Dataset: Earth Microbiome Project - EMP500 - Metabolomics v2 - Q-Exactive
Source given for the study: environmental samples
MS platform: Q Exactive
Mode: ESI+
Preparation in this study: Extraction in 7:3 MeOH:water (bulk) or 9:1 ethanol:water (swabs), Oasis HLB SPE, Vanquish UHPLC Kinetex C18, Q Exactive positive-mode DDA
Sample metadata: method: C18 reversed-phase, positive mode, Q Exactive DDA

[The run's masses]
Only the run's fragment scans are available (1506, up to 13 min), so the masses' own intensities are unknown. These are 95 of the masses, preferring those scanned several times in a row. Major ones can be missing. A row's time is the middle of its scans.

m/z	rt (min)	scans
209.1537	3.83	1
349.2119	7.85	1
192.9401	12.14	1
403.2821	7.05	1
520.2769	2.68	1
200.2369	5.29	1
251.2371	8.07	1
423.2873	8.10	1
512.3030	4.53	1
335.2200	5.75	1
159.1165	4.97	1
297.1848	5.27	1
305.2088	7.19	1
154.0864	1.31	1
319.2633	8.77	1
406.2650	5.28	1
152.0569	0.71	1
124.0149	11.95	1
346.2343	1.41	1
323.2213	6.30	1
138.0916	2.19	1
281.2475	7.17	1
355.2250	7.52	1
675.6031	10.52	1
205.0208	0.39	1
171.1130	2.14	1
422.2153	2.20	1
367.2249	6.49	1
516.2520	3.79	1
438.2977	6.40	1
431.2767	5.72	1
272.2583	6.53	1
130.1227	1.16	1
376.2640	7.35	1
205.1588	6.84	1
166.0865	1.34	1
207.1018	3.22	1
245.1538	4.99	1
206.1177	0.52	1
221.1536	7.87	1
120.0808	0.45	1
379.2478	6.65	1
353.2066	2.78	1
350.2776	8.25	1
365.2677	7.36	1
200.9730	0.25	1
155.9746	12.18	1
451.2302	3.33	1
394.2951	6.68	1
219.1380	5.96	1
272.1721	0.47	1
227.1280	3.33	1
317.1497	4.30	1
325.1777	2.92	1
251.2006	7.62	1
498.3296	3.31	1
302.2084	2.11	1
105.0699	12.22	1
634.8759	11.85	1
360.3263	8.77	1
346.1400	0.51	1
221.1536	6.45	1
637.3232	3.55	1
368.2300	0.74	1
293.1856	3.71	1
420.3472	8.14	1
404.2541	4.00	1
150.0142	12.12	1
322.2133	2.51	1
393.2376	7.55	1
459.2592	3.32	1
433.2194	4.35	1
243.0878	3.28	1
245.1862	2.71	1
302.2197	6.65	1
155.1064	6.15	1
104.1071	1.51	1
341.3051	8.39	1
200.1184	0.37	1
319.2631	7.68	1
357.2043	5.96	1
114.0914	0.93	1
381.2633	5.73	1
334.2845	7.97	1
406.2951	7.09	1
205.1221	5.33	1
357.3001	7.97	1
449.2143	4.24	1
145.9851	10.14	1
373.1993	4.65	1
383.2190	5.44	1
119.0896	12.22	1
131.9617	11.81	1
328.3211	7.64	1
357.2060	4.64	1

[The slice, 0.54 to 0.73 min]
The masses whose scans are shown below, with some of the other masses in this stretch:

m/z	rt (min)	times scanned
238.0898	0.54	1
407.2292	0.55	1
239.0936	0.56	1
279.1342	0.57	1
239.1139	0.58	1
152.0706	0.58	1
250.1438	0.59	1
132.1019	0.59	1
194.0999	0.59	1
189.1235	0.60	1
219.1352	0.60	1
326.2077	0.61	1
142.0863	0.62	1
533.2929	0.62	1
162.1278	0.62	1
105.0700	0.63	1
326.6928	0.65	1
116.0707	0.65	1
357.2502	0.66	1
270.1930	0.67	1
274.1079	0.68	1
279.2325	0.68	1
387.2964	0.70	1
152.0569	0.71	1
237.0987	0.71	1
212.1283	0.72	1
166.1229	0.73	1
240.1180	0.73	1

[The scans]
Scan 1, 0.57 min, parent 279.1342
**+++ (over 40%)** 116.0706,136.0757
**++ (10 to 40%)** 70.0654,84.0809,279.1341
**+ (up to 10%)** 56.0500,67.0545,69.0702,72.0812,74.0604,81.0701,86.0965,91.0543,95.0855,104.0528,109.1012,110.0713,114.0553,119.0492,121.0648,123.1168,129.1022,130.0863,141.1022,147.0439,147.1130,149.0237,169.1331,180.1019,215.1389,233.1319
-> Peaks explained: 136.0757 C8H10NO+, 119.0492 C8H7O+, 116.0706 C5H10NO2+, 86.0965 C5H12N+, 84.0809 C5H10N+, 70.0654 C4H8N+. Tentative: tyrosyl-proline (C14H18N2O4, [M+H]+), NC(Cc1ccc(O)cc1)C(=O)N1CCCC1C(=O)O, or a close isomer. Class: Carboxylic acids and derivatives.

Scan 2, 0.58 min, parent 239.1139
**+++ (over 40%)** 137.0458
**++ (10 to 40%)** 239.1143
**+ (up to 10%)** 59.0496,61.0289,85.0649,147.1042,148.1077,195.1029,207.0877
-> Peaks explained: 137.0458 C5H5N4O+, 85.0649 C5H9O+, 61.0289 C2H5O2+, 59.0496 C3H7O+. Likely formula C10H14N4O3 ([M+H]+, ion C10H15N4O3+). Estimated probability 0.97. Class: Imidazopyrimidines.
Chance of each structure for C10H14N4O3 [M+H]+: 9-[4-hydroxy-3-(hydroxymethyl)butyl]-1H-purin-6-one, O=c1[nH]cnc2c1ncn2CCC(CO)CO (12%); 9-(4-hydroxy-3-methoxybutyl)-1H-purin-6-one, COC(CO)CCn1cnc2c(=O)[nH]cnc21 (5%); none of these (83%)

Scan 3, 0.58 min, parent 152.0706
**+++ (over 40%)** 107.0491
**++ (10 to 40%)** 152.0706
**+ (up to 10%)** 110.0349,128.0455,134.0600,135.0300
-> Composition C8H10NO2+; not identified further. Estimated probability 1.00.

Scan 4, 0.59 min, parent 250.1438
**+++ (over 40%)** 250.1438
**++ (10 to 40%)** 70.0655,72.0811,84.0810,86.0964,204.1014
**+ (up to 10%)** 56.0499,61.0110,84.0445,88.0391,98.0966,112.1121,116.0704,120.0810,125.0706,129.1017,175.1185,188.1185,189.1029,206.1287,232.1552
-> Peaks explained: 86.0964 C5H12N+, 84.0810 C5H10N+, 72.0811 C4H10N+, 70.0655 C4H8N+. Composition C14H20NO3+; not identified further. Estimated probability 0.92.

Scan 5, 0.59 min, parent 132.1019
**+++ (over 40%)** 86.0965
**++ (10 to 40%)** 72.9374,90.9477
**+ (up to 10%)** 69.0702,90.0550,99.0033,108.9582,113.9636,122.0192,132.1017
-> Assigned product ions: 90.0550 C3H8NO2+, 86.0965 C5H12N+. Likely formula C6H13NO2 ([M+H]+, ion C6H14NO2+). Estimated probability 0.98. Class: Carboxylic acids and derivatives.
Chance of each structure for C6H13NO2 [M+H]+: Leucine, CC(C)CC(N)C(=O)O (11%); Isoleucine, CCC(C)C(N)C(=O)O (11%); Norleucine, CCCCC(N)C(=O)O (5%); none of these (73%)

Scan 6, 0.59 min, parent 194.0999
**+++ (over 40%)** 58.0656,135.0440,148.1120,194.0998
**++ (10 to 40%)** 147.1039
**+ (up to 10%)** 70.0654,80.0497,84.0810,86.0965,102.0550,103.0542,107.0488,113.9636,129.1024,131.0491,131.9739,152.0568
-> Small ions: 148.1120 C10H14N+, 84.0810 C5H10N+, 58.0656 C3H8N+.

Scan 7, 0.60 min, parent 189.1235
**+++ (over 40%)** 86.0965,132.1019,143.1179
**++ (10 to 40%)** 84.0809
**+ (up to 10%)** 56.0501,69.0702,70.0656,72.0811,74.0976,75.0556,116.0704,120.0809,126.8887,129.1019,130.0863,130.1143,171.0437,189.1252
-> Peaks explained: 143.1179 C7H15N2O+, 132.1019 C6H14NO2+, 86.0965 C5H12N+, 84.0809 C5H10N+, 75.0556 C2H7N2O+, 72.0811 C4H10N+. Likely formula C8H16N2O3 ([M+H]+, ion C8H17N2O3+). Estimated probability 0.95. Class: Carboxylic acids and derivatives.
Chance of each structure for C8H16N2O3 [M+H]+: Gly-Ile, CCC(C)C(NC(=O)CN)C(=O)O (15%); Gly-Leu, CC(C)CC(NC(=O)CN)C(=O)O (12%); none of these (73%)

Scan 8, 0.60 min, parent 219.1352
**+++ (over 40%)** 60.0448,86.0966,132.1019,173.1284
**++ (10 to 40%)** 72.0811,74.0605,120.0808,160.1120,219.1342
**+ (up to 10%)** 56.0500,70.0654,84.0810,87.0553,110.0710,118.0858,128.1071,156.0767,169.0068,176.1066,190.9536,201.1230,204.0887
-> Assigned ions: 132.1019 C6H14NO2+, 86.0966 C5H12N+, 60.0448 C2H6NO+. Likely formula C9H18N2O4 ([M+H]+, ion C9H19N2O4+). Estimated probability 0.99. Class: Carboxylic acids and derivatives.

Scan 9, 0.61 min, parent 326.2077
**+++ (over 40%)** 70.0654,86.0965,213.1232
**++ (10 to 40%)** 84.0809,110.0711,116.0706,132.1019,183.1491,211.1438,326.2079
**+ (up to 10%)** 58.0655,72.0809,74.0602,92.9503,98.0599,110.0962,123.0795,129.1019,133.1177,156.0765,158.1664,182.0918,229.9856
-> Peaks explained: 213.1232 C10H17N2O3+, 211.1438 C11H19N2O2+, 183.1491 C10H19N2O+, 116.0706 C5H10NO2+, 86.0965 C5H12N+, 70.0654 C4H8N+. Tentatively Ile-Pro-Pro, CCC(C)C(N)C(=O)N1CCCC1C(=O)N1CCCC1C(=O)O or a related isomer (C16H27N3O4, [M+H]+). Estimated probability 0.56. Class: Polypeptides.

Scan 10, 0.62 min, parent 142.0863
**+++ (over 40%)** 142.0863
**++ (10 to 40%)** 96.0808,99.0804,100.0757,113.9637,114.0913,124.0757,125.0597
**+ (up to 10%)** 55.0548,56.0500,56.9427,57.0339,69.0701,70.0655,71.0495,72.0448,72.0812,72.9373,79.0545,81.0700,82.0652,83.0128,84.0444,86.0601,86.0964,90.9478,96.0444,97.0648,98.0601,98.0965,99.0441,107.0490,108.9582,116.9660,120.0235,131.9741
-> Peaks explained: 125.0597 C7H9O2+, 96.0808 C6H10N+. Composition C7H12NO2+; not identified further. Estimated probability 0.99.

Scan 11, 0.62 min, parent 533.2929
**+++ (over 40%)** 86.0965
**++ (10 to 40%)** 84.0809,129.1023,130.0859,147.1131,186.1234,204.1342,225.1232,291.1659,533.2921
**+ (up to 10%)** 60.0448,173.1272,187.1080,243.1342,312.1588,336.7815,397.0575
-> Ranked ion formulas (unconfirmed): C22H41N6O9+, score 0.09. Small ions: 147.1131 C6H15N2O2+, 129.1023 C6H13N2O+, 86.0965 C5H12N+, 84.0809 C5H10N+. Often a marker: 86.0965 (leucine or isoleucine immonium), 84.0809 (lysine or pipecolate immonium); isomers are possible.

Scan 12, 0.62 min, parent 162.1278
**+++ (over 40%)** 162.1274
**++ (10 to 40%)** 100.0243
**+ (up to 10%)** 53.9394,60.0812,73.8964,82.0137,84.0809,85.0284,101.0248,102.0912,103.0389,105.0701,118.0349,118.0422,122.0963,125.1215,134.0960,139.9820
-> Composition C11H16N+; not identified further. This ion alone may not settle the call.

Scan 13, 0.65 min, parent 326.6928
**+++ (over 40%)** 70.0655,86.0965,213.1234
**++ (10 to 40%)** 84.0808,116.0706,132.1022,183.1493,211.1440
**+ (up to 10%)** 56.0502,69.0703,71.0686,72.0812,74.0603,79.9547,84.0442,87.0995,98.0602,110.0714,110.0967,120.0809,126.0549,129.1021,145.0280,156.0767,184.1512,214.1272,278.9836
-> Small ions: 116.0706 C5H10NO2+, 110.0714 C5H8N3+, 86.0965 C5H12N+, 84.0808 C5H10N+, 70.0655 C4H8N+. Often a marker: 86.0965 (leucine or isoleucine immonium), 70.0655 (proline immonium); isomers are possible.

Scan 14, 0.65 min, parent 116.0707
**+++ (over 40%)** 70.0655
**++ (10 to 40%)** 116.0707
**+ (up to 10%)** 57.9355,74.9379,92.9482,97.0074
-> [M+H]+ of C5H9NO2; best candidate, uncertain: Proline, O=C(O)C1CCCN1. Estimated probability 0.64. Class: Carboxylic acids and derivatives.
Chance of each structure for C5H9NO2 [M+H]+: Proline, O=C(O)C1CCCN1 (64%); none of these (36%)

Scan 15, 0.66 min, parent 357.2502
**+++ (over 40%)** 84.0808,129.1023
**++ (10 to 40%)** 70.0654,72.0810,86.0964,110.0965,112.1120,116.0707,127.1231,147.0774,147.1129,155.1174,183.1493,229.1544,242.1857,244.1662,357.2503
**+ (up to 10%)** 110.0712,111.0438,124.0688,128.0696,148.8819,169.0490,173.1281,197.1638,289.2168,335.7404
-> Fragments: 129.1023 C6H13N2O+, 84.0808 C5H10N+. Tentatively Lys-Leu-Pro, CC(C)CC(NC(=O)C(N)CCCCN)C(=O)N1CCCC1C(=O)O or a related isomer (C17H32N4O4, [M+H]+). Estimated probability 0.51. Class: Carboxylic acids and derivatives.
Chance of each structure for C17H32N4O4 [M+H]+: Lys-Leu-Pro, CC(C)CC(NC(=O)C(N)CCCCN)C(=O)N1CCCC1C(=O)O (10%); Lys-Ile-Pro, CCC(C)C(NC(=O)C(N)CCCCN)C(=O)N1CCCC1C(=O)O (10%); none of these (80%)

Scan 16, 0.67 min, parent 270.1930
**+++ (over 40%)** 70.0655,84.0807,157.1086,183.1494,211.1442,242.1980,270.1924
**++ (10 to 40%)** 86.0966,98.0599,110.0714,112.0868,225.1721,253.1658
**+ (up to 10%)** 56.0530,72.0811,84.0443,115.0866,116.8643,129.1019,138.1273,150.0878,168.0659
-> Fragment formulas: 242.1980 C11H24N5O+, 211.1442 C11H19N2O2+, 157.1086 C6H13N4O+, 70.0655 C4H8N+. Tentatively cyclo(L-Leu-Arg), CC(C)CC1NC(=O)C(CCCNC(=N)N)NC1=O or a related isomer (C12H23N5O2, [M+H]+). Estimated probability 0.52. Class: Carboxylic acids and derivatives.
Chance of each structure for C12H23N5O2 [M+H]+: cyclo(L-Leu-Arg), CC(C)CC1NC(=O)C(CCCNC(=N)N)NC1=O (34%); CCC(C)C1NC(=O)C(CCCNC(=N)N)NC1=O (in silico) (5%); none of these (61%)

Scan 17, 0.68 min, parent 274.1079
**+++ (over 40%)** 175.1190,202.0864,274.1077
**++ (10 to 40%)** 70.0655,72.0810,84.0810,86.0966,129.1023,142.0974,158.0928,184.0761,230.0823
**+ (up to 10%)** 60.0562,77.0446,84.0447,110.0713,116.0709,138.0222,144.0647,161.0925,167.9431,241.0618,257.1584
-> Small ions: 142.0974 C6H12N3O+, 86.0966 C5H12N+, 84.0810 C5H10N+, 72.0810 C4H10N+, 70.0655 C4H8N+. Often a marker: 84.0810 (lysine or pipecolate immonium), 70.0655 (proline immonium); isomers are possible.

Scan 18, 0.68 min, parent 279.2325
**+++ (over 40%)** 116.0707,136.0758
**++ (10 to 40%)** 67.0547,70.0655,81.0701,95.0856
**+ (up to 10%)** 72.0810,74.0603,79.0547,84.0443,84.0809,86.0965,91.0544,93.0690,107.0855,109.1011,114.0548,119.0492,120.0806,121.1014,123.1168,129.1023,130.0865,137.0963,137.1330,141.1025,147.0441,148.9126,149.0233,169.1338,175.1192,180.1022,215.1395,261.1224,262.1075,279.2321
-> Small ions: 95.0856 C7H11+, 86.0965 C5H12N+, 81.0701 C6H9+, 70.0655 C4H8N+, 67.0547 C5H7+. Often a marker: 70.0655 (proline immonium); isomers are possible.

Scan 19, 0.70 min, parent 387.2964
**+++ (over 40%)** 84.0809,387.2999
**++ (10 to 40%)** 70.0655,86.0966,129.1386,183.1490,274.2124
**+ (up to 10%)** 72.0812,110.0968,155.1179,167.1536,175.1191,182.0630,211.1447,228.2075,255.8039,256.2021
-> Ranked ion formulas (unconfirmed): C19H39N4O4+, score 0.77. Top candidate: [M+H]+ of C19H38N4O4. Under C19H39N4O4+: fragments: 183.1490 C10H19N2O+, 86.0966 C5H12N+, 84.0809 C5H10N+, 70.0655 C4H8N+.

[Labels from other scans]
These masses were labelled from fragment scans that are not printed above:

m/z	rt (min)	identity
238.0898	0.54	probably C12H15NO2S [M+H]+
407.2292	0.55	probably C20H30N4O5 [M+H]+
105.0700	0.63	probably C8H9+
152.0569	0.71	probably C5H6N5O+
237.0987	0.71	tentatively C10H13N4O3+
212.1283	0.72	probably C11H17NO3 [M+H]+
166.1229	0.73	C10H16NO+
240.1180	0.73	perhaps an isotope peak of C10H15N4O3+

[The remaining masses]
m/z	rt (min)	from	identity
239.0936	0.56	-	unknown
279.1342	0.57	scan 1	tentatively tyrosyl-proline or an isomer, C14H18N2O4 [M+H]+
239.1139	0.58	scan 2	probably C10H14N4O3 [M+H]+
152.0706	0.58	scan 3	C8H10NO2+
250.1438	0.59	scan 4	C14H20NO3+
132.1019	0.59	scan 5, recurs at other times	probably C6H13NO2 [M+H]+ (perhaps background, or a peak's tail)
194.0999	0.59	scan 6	unknown
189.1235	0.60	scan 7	probably C8H16N2O3 [M+H]+
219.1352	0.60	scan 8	probably C9H18N2O4 [M+H]+
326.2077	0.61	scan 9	tentatively Ile-Pro-Pro or an isomer, C16H27N3O4 [M+H]+
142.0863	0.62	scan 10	C7H12NO2+
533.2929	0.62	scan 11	unknown
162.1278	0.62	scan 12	probably C11H16N+
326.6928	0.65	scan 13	unknown
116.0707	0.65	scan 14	tentatively Proline, C5H9NO2 [M+H]+
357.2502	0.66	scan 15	tentatively Lys-Leu-Pro or an isomer, C17H32N4O4 [M+H]+
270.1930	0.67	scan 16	tentatively cyclo(L-Leu-Arg) or an isomer, C12H23N5O2 [M+H]+
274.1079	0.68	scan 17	unknown
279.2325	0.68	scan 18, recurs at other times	unknown (perhaps background, or a peak's tail)
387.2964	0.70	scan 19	unknown